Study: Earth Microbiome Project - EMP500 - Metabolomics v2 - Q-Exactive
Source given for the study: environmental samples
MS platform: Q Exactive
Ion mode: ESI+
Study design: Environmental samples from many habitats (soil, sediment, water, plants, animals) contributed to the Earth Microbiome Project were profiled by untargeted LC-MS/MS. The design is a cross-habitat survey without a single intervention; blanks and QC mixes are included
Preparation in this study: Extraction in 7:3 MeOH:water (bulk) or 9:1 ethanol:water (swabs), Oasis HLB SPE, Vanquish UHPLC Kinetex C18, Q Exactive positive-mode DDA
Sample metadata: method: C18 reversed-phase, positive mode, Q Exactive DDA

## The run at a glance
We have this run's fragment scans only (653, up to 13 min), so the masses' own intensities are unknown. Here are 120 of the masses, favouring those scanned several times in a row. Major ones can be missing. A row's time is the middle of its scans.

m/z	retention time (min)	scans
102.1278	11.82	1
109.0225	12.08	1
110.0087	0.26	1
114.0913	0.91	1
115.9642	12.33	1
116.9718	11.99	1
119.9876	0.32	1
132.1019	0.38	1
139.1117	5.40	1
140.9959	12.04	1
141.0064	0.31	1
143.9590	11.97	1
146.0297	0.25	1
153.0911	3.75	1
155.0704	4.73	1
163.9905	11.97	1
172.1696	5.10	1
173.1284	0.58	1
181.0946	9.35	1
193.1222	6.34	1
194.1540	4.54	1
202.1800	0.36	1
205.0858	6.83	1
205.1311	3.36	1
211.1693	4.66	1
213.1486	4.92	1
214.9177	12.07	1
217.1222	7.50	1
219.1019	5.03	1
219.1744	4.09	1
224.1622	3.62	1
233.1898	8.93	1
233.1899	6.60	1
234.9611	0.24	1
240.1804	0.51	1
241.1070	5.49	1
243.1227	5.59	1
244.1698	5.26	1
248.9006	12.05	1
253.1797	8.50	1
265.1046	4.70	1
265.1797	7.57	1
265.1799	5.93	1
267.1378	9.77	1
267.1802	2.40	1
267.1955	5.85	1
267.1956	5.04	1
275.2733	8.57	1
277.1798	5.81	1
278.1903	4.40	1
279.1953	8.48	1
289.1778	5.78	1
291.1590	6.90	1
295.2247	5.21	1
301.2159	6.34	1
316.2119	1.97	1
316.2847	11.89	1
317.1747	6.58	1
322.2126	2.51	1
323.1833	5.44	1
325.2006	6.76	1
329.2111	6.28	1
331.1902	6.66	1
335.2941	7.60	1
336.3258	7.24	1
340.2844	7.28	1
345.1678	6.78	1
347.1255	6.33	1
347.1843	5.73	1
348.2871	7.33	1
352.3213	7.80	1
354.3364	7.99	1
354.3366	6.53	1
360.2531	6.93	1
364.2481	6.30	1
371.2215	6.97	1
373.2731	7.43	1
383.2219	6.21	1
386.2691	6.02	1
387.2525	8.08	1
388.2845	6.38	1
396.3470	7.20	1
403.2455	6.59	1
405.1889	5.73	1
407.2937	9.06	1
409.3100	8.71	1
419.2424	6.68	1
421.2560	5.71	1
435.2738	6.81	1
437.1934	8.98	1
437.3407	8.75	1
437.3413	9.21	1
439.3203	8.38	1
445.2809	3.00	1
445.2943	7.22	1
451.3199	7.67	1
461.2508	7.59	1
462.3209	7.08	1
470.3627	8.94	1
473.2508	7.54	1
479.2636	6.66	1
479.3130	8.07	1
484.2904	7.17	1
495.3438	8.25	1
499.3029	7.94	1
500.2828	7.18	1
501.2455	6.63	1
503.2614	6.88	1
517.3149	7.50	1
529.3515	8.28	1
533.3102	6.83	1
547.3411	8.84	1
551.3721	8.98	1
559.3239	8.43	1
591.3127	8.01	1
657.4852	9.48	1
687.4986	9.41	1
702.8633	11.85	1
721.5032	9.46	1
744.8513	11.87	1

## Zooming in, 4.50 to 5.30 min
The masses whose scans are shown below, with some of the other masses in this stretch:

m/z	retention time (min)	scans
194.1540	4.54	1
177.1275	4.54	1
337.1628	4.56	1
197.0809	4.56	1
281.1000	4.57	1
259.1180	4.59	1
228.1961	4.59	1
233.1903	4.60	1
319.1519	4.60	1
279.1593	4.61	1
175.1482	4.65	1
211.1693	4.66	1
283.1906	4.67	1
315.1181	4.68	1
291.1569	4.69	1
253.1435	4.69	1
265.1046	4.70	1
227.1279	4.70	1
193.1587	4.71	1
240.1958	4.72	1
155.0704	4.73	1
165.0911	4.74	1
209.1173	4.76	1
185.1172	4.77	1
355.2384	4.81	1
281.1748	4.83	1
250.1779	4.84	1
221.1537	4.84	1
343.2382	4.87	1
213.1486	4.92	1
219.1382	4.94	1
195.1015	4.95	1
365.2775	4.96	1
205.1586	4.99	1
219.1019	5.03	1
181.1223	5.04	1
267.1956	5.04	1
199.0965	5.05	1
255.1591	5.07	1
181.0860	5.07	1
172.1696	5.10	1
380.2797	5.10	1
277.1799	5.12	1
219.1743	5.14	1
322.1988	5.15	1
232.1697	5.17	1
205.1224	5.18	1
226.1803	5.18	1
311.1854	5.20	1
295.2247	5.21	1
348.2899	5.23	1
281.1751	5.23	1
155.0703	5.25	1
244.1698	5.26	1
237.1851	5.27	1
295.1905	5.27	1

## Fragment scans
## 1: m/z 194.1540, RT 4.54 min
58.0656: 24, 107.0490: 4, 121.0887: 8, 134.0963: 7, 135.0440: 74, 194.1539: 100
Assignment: Assigned product ions: 134.0963 C9H12N+, 107.0490 C7H7O+, 58.0656 C3H8N+. Composition C12H20NO+; not identified further.

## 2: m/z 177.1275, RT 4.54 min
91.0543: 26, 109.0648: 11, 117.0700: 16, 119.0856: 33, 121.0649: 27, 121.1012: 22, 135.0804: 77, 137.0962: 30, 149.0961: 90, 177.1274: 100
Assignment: Fragment formulas: 149.0961 C10H13O+, 137.0962 C9H13O+, 135.0804 C9H11O+, 119.0856 C9H11+. Composition C12H17O+; not identified further. Confidence 1.00. Likely class: Phenol ethers.

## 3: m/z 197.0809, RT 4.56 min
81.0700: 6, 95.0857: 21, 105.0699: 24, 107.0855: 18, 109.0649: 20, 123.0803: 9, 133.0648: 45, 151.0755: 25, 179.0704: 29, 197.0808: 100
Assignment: Assigned ions: 179.0704 C10H11O3+, 133.0648 C9H9O+. Composition C10H13O4+; not identified further. Confidence 1.00.

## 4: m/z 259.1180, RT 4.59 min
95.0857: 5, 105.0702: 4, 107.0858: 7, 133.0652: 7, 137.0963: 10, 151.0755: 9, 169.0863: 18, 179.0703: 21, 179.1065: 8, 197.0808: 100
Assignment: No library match. Ranked ion formulas (unconfirmed): C12H19O6+ 0.67. Top candidate: [M+H]+ of C12H18O6. Under C12H19O6+: peaks explained: 197.0808 C10H13O4+, 179.0703 C10H11O3+, 169.0863 C9H13O3+.

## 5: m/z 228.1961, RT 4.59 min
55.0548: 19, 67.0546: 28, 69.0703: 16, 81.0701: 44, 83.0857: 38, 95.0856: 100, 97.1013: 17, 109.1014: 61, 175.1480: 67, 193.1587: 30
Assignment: Assigned ions: 175.1480 C13H19+, 95.0856 C7H11+. Composition C13H26NO2+; not identified further. Confidence 1.00. Likely class: Fatty Acyls.

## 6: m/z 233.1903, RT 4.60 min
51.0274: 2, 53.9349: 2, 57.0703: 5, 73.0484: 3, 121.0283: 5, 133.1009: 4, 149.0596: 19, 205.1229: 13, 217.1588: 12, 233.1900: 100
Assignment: Composition C16H25O+; not identified further. This scan alone may not settle the call.

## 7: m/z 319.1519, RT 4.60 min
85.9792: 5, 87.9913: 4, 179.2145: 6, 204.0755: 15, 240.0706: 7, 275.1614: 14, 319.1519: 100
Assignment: Tentative composition C16H24NaO5+. This scan alone may not settle the call. Confidence 0.80.

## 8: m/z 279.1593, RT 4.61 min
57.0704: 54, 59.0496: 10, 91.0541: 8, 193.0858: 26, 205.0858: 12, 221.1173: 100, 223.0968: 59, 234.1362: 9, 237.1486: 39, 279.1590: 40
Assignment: Fragment formulas: 237.1486 C14H21O3+, 223.0968 C12H15O4+, 221.1173 C13H17O3+, 57.0704 C4H9+. Ion C16H23O4+, likely [M+H]+ of C16H22O4; structure open. Confidence 0.87.

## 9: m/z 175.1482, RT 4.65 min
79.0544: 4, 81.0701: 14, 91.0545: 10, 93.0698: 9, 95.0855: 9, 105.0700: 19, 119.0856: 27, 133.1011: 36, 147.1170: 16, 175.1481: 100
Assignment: Assigned ions: 147.1170 C11H15+, 133.1011 C10H13+, 119.0856 C9H11+, 105.0700 C8H9+, 91.0545 C7H7+, 81.0701 C6H9+. Composition C13H19+; not identified further. May be an in-source fragment. Confidence 1.00.

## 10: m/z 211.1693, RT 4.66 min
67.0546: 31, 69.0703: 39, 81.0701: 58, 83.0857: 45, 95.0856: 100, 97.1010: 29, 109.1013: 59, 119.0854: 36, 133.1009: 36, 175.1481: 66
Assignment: Assigned product ions: 175.1481 C13H19+, 109.1013 C8H13+, 95.0856 C7H11+, 81.0701 C6H9+. Likely the lipid FA 13:1;O (C13H24O3, [M+H-H2O]+). Confidence 0.74.

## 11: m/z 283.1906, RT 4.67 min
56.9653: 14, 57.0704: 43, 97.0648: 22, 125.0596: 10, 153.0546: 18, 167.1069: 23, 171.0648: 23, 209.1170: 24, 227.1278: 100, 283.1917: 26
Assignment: Peaks explained: 227.1278 C12H19O4+, 209.1170 C12H17O3+, 171.0648 C8H11O4+, 57.0704 C4H9+. Ion C16H27O4+, likely [M+H]+ of C16H26O4; structure open. Confidence 0.80.

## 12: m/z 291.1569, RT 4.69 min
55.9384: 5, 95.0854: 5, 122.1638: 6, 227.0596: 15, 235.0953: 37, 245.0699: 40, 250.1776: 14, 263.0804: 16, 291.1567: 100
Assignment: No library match. No confident formula. Neutral losses: C4H8 to 235.0953. Small ions: 95.0854 C7H11+.

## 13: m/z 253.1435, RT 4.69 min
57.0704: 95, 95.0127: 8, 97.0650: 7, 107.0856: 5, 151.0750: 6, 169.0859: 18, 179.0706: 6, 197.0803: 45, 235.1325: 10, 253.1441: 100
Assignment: Assigned ions: 235.1325 C14H19O3+, 197.0803 C10H13O4+, 169.0859 C9H13O3+, 57.0704 C4H9+. Ion C14H21O4+, likely [M+H]+ of C14H20O4; structure open. Confidence 0.97.
Candidates for C14H20O4 [M+H]+, with the chance of each: CC1=C(O)C(C)(C)C(=O)C(C(=O)CC(C)C)=C1O (0.36); CCC(C)C(=O)C1=C(O)C(C)=C(O)C(C)(C)C1=O (0.12); 3,6-ditert-butylcyclohexane-1,2,4,5-tetrone, CC(C)(C)C1C(=O)C(=O)C(C(C)(C)C)C(=O)C1=O (0.07); CC(C)(C)C1=C(O)C(=O)C2(C(C)(C)C)OC2C1=O (0.05); CC(C)(C)C(=O)C=C1OC(=O)C(C(C)(C)C)=C1O (in silico) (0.03); none of these (0.37)

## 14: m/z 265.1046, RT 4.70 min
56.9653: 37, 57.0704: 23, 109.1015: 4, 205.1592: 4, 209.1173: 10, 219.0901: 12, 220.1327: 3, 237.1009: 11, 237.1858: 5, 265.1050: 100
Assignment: Tentative composition C12H18NaO5+. This scan alone may not settle the call.

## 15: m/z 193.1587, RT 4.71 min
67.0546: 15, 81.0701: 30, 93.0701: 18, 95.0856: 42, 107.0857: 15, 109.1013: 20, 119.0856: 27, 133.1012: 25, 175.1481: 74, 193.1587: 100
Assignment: Appears at about the same time as scan 10, and the two masses fit one molecule, C13H24O3, as [M+H-H2O]+ there and [M+H-2H2O]+ here. So this ion is probably C13H21O+.

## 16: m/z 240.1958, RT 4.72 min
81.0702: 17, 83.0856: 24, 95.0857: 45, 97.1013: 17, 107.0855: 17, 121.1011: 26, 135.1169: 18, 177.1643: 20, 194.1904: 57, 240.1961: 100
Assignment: Peaks explained: 194.1904 C13H24N+, 177.1643 C13H21+, 135.1169 C10H15+, 121.1011 C9H13+, 95.0857 C7H11+, 83.0856 C6H11+. Composition C14H26NO2+; not identified further. Confidence 1.00.

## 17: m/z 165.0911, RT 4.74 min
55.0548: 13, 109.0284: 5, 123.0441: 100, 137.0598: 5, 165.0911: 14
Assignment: Assigned product ions: 137.0598 C8H9O2+, 123.0441 C7H7O2+, 109.0284 C6H5O2+, 55.0548 C4H7+. Composition C10H13O2+; not identified further. Confidence 1.00.

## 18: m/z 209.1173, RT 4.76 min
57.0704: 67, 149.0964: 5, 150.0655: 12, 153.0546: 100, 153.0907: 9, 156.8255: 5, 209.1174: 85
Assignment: Assigned ions: 153.0546 C8H9O3+, 57.0704 C4H9+. Ion C12H17O3+, likely [M+H]+ of C12H16O3; structure open. Confidence 0.90.
Candidates for C12H16O3 [M+H]+, with the chance of each: 2-methylpropyl 4-methoxybenzoate, COc1ccc(C(=O)OCC(C)C)cc1 (0.16); butyl 4-methoxybenzoate, CCCCOC(=O)c1ccc(OC)cc1 (0.06); Benzoic acid, 3-methoxy-, butyl ester, CCCCOC(=O)c1cccc(OC)c1 (0.03); none of these (0.75)

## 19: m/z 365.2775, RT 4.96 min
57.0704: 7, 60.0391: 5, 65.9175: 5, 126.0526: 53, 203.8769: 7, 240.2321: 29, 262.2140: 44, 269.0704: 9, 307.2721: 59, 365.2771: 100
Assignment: Fragments: 307.2721 C17H36N2NaO+, 126.0526 C4H9NNaO2+. [M+Na]+ of C19H38N2O3: Lauramidopropyl betaine, CCCCCCCCCCCC(=O)NCCC[N+](C)(C)CC(=O)[O-], or an isomer much like it. Confidence 0.93. Likely class: Carboxylic acids and derivatives.

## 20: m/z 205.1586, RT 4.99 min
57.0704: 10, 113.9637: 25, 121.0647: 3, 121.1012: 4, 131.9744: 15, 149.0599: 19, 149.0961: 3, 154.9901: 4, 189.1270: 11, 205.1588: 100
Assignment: Fragments: 189.1270 C13H17O+, 149.0961 C10H13O+, 121.1012 C9H13+, 57.0704 C4H9+. Tentative composition C14H21O+.

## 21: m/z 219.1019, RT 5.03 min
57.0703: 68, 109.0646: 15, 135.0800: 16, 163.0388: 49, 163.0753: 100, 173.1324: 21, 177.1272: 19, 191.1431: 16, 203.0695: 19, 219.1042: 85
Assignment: Assigned ions: 163.0753 C10H11O2+, 163.0388 C9H7O3+, 57.0703 C4H9+. Composition C13H15O3+; not identified further. Confidence 0.93.

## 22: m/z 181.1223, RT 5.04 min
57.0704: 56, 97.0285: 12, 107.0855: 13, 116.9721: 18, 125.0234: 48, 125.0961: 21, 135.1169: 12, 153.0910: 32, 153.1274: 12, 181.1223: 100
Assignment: Fragments: 153.0910 C9H13O2+, 125.0961 C8H13O+, 107.0855 C8H11+, 57.0704 C4H9+. Composition C11H17O2+; not identified further. Confidence 0.99.

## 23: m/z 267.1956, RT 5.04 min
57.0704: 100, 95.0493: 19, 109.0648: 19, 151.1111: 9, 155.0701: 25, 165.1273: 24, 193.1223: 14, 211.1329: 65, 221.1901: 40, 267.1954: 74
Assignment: Assigned product ions: 221.1901 C15H25O+, 211.1329 C12H19O3+, 165.1273 C11H17O+, 155.0701 C8H11O3+, 95.0493 C6H7O+, 57.0704 C4H9+. Ion C16H27O3+, likely [M+H]+ of C16H26O3; structure open. Confidence 0.94.

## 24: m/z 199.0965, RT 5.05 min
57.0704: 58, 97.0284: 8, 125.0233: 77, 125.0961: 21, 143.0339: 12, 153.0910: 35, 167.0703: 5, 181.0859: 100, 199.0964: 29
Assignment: Fragment formulas: 181.0859 C10H13O3+, 153.0910 C9H13O2+, 125.0233 C6H5O3+, 57.0704 C4H9+. Ion C10H15O4+, likely [M+H]+ of C10H14O4; structure open. Confidence 0.97.

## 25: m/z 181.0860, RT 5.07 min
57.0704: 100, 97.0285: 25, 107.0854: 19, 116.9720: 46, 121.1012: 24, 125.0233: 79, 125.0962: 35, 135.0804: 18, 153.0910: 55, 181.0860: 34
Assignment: Appears at about the same time as scan 24, and the two masses fit one molecule, C10H14O4, as [M+H]+ there and [M+H-H2O]+ here. That would make the ion C10H13O3+.

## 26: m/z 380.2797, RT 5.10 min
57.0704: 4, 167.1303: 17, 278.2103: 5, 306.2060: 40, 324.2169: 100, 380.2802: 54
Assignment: Composition C22H38NO4+; not identified further. Confidence 0.99.

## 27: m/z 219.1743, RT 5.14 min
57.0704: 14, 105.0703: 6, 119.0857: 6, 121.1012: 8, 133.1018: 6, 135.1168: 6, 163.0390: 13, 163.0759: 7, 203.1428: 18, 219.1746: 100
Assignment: Fragment formulas: 203.1428 C14H19O+, 57.0704 C4H9+. Composition C15H23O+; not identified further. Confidence 1.00. Likely class: Benzene and substituted derivatives.

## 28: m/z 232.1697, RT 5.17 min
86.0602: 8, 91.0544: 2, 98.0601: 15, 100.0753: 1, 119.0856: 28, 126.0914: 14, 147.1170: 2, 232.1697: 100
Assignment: Composition C15H22NO+; not identified further. Confidence 1.00. Likely class: Benzene and substituted derivatives.

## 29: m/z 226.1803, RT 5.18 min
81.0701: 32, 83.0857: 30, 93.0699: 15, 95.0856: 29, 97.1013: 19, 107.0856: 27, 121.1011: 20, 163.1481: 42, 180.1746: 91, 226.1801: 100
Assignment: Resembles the [M+H-H2O]+ spectrum of FA 13:1;O2 (m/z 227.1642); the precursor differs by +HN -O. Ion formula C13H24NO2+. Probably O replaced by NH (such as acid to amide); the site is not known. The link is tentative.

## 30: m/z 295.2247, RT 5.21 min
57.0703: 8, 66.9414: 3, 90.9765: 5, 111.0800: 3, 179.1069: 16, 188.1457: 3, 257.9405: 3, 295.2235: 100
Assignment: Tentative composition C16H32NaO3+. This ion alone may not settle the call.

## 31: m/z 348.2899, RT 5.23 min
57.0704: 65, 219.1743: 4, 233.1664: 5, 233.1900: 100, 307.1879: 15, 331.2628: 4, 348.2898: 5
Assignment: Fragments: 331.2628 C22H35O2+, 233.1900 C16H25O+, 219.1743 C15H23O+, 57.0704 C4H9+. Composition C22H38NO2+; not identified further. Confidence 0.98. Likely class: Benzene and substituted derivatives.

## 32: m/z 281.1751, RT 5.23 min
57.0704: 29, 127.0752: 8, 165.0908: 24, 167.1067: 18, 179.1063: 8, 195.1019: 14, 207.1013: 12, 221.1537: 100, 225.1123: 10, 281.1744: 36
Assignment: Peaks explained: 221.1537 C14H21O2+, 207.1013 C12H15O3+, 195.1019 C11H15O3+, 167.1067 C10H15O2+, 165.0908 C10H13O2+, 57.0704 C4H9+. Ion C16H25O4+, likely [M+H]+ of C16H24O4; structure open. Confidence 0.80.

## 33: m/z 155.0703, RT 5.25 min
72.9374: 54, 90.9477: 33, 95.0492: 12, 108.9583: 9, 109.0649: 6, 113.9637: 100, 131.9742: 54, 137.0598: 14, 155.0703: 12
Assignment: Peaks explained: 137.0598 C8H9O2+, 109.0649 C7H9O+, 95.0492 C6H7O+. Composition C8H11O3+; not identified further. Much of the strong signal is not assigned to this ion.

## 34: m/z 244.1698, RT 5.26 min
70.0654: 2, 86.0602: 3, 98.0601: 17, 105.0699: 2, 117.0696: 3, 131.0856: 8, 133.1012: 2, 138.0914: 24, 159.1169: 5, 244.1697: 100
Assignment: Fragments: 159.1169 C12H15+, 138.0914 C8H12NO+, 131.0856 C10H11+, 117.0696 C9H9+, 98.0601 C5H8NO+, 86.0602 C4H8NO+. Tentative composition C16H22NO+. Confidence 0.88.

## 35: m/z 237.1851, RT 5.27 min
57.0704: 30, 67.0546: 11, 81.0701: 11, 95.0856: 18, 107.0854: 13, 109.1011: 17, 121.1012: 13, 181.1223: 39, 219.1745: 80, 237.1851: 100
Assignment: Ion C15H25O2+, likely [M+H]+ of C15H24O2; structure open. Confidence 0.84.
Candidates for C15H24O2 [M+H]+, with the chance of each: Geranyl tiglate, CC=C(C)C(=O)OCC=C(C)CCC=C(C)C (0.28); 3,7-dimethylocta-2,4,6-trienyl 3-methylbutanoate, CC(C)=CC=CC(C)=CCOC(=O)CC(C)C (0.03); none of these (0.69)

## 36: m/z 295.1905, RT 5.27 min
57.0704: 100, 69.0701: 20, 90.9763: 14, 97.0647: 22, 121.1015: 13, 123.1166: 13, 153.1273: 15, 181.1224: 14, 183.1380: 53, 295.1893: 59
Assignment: Peaks explained: 183.1380 C11H19O2+, 97.0647 C6H9O+, 57.0704 C4H9+. Composition C17H27O4+; not identified further. Confidence 1.00.

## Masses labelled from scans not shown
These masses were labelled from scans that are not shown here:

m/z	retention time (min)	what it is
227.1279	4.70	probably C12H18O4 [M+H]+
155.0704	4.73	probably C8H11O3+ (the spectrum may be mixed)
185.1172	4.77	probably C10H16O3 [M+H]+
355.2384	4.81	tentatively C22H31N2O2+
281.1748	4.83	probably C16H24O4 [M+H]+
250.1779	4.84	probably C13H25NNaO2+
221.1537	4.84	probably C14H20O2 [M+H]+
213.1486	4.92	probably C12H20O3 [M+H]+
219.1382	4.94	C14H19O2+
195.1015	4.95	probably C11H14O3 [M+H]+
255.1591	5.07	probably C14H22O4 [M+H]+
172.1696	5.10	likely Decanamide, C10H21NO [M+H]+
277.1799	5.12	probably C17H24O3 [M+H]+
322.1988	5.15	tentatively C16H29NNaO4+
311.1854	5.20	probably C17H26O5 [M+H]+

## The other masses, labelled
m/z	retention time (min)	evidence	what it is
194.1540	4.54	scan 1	probably C12H20NO+
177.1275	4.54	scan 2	C12H17O+
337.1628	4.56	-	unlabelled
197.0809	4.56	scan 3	C10H13O4+
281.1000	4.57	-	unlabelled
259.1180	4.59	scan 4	unlabelled
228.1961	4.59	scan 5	C13H26NO2+
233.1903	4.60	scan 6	probably C16H25O+
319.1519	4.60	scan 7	tentatively C16H24NaO5+
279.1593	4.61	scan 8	probably C16H22O4 [M+H]+
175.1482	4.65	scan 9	C13H19+
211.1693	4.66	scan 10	likely FA 13:1;O, C13H24O3 [M+H-H2O]+
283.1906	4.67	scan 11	probably C16H26O4 [M+H]+
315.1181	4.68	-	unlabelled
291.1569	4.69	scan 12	unlabelled
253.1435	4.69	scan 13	probably C14H20O4 [M+H]+
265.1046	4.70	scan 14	tentatively C12H18NaO5+
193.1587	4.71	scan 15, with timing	probably [M+H-2H2O]+ of the molecule that gives 211.1693 (likely FA 13:1;O)
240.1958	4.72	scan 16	C14H26NO2+
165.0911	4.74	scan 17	C10H13O2+
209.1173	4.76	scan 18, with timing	probably [M+H-H2O]+ of the molecule that gives 227.1279 (C12H18O4)
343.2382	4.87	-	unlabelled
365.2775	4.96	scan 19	Lauramidopropyl betaine or an isomer, C19H38N2O3 [M+Na]+, usually a lab contaminant
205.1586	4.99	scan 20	tentatively C14H21O+
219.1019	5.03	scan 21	C13H15O3+
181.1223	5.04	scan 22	C11H17O2+
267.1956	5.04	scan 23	probably C16H26O3 [M+H]+
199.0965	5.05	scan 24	probably C10H14O4 [M+H]+
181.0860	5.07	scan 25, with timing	probably [M+H-H2O]+ of the molecule that gives 199.0965 (C10H14O4)
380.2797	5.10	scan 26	C22H38NO4+
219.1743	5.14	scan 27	C15H23O+
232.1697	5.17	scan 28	C15H22NO+
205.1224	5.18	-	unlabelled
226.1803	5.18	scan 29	C13H24NO2+
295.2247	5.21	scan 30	tentatively C16H32NaO3+
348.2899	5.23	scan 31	C22H38NO2+
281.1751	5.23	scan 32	probably C16H24O4 [M+H]+
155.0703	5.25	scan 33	probably C8H11O3+ (the spectrum may be mixed)
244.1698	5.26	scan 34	tentatively C16H22NO+
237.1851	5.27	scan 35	probably C15H24O2 [M+H]+
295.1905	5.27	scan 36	C17H27O4+

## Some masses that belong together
- At 4.66 min, 2 masses probably come from one molecule, likely FA 13:1;O (C13H24O3): 211.1693 [M+H-H2O]+ and 193.1587 [M+H-2H2O]+.
- At 4.70 min, 2 masses probably come from one molecule, C12H18O4: 227.1279 [M+H]+ and 209.1173 [M+H-H2O]+.
- At 5.05 min, 2 masses probably come from one molecule, C10H14O4: 199.0965 [M+H]+ and 181.0860 [M+H-H2O]+.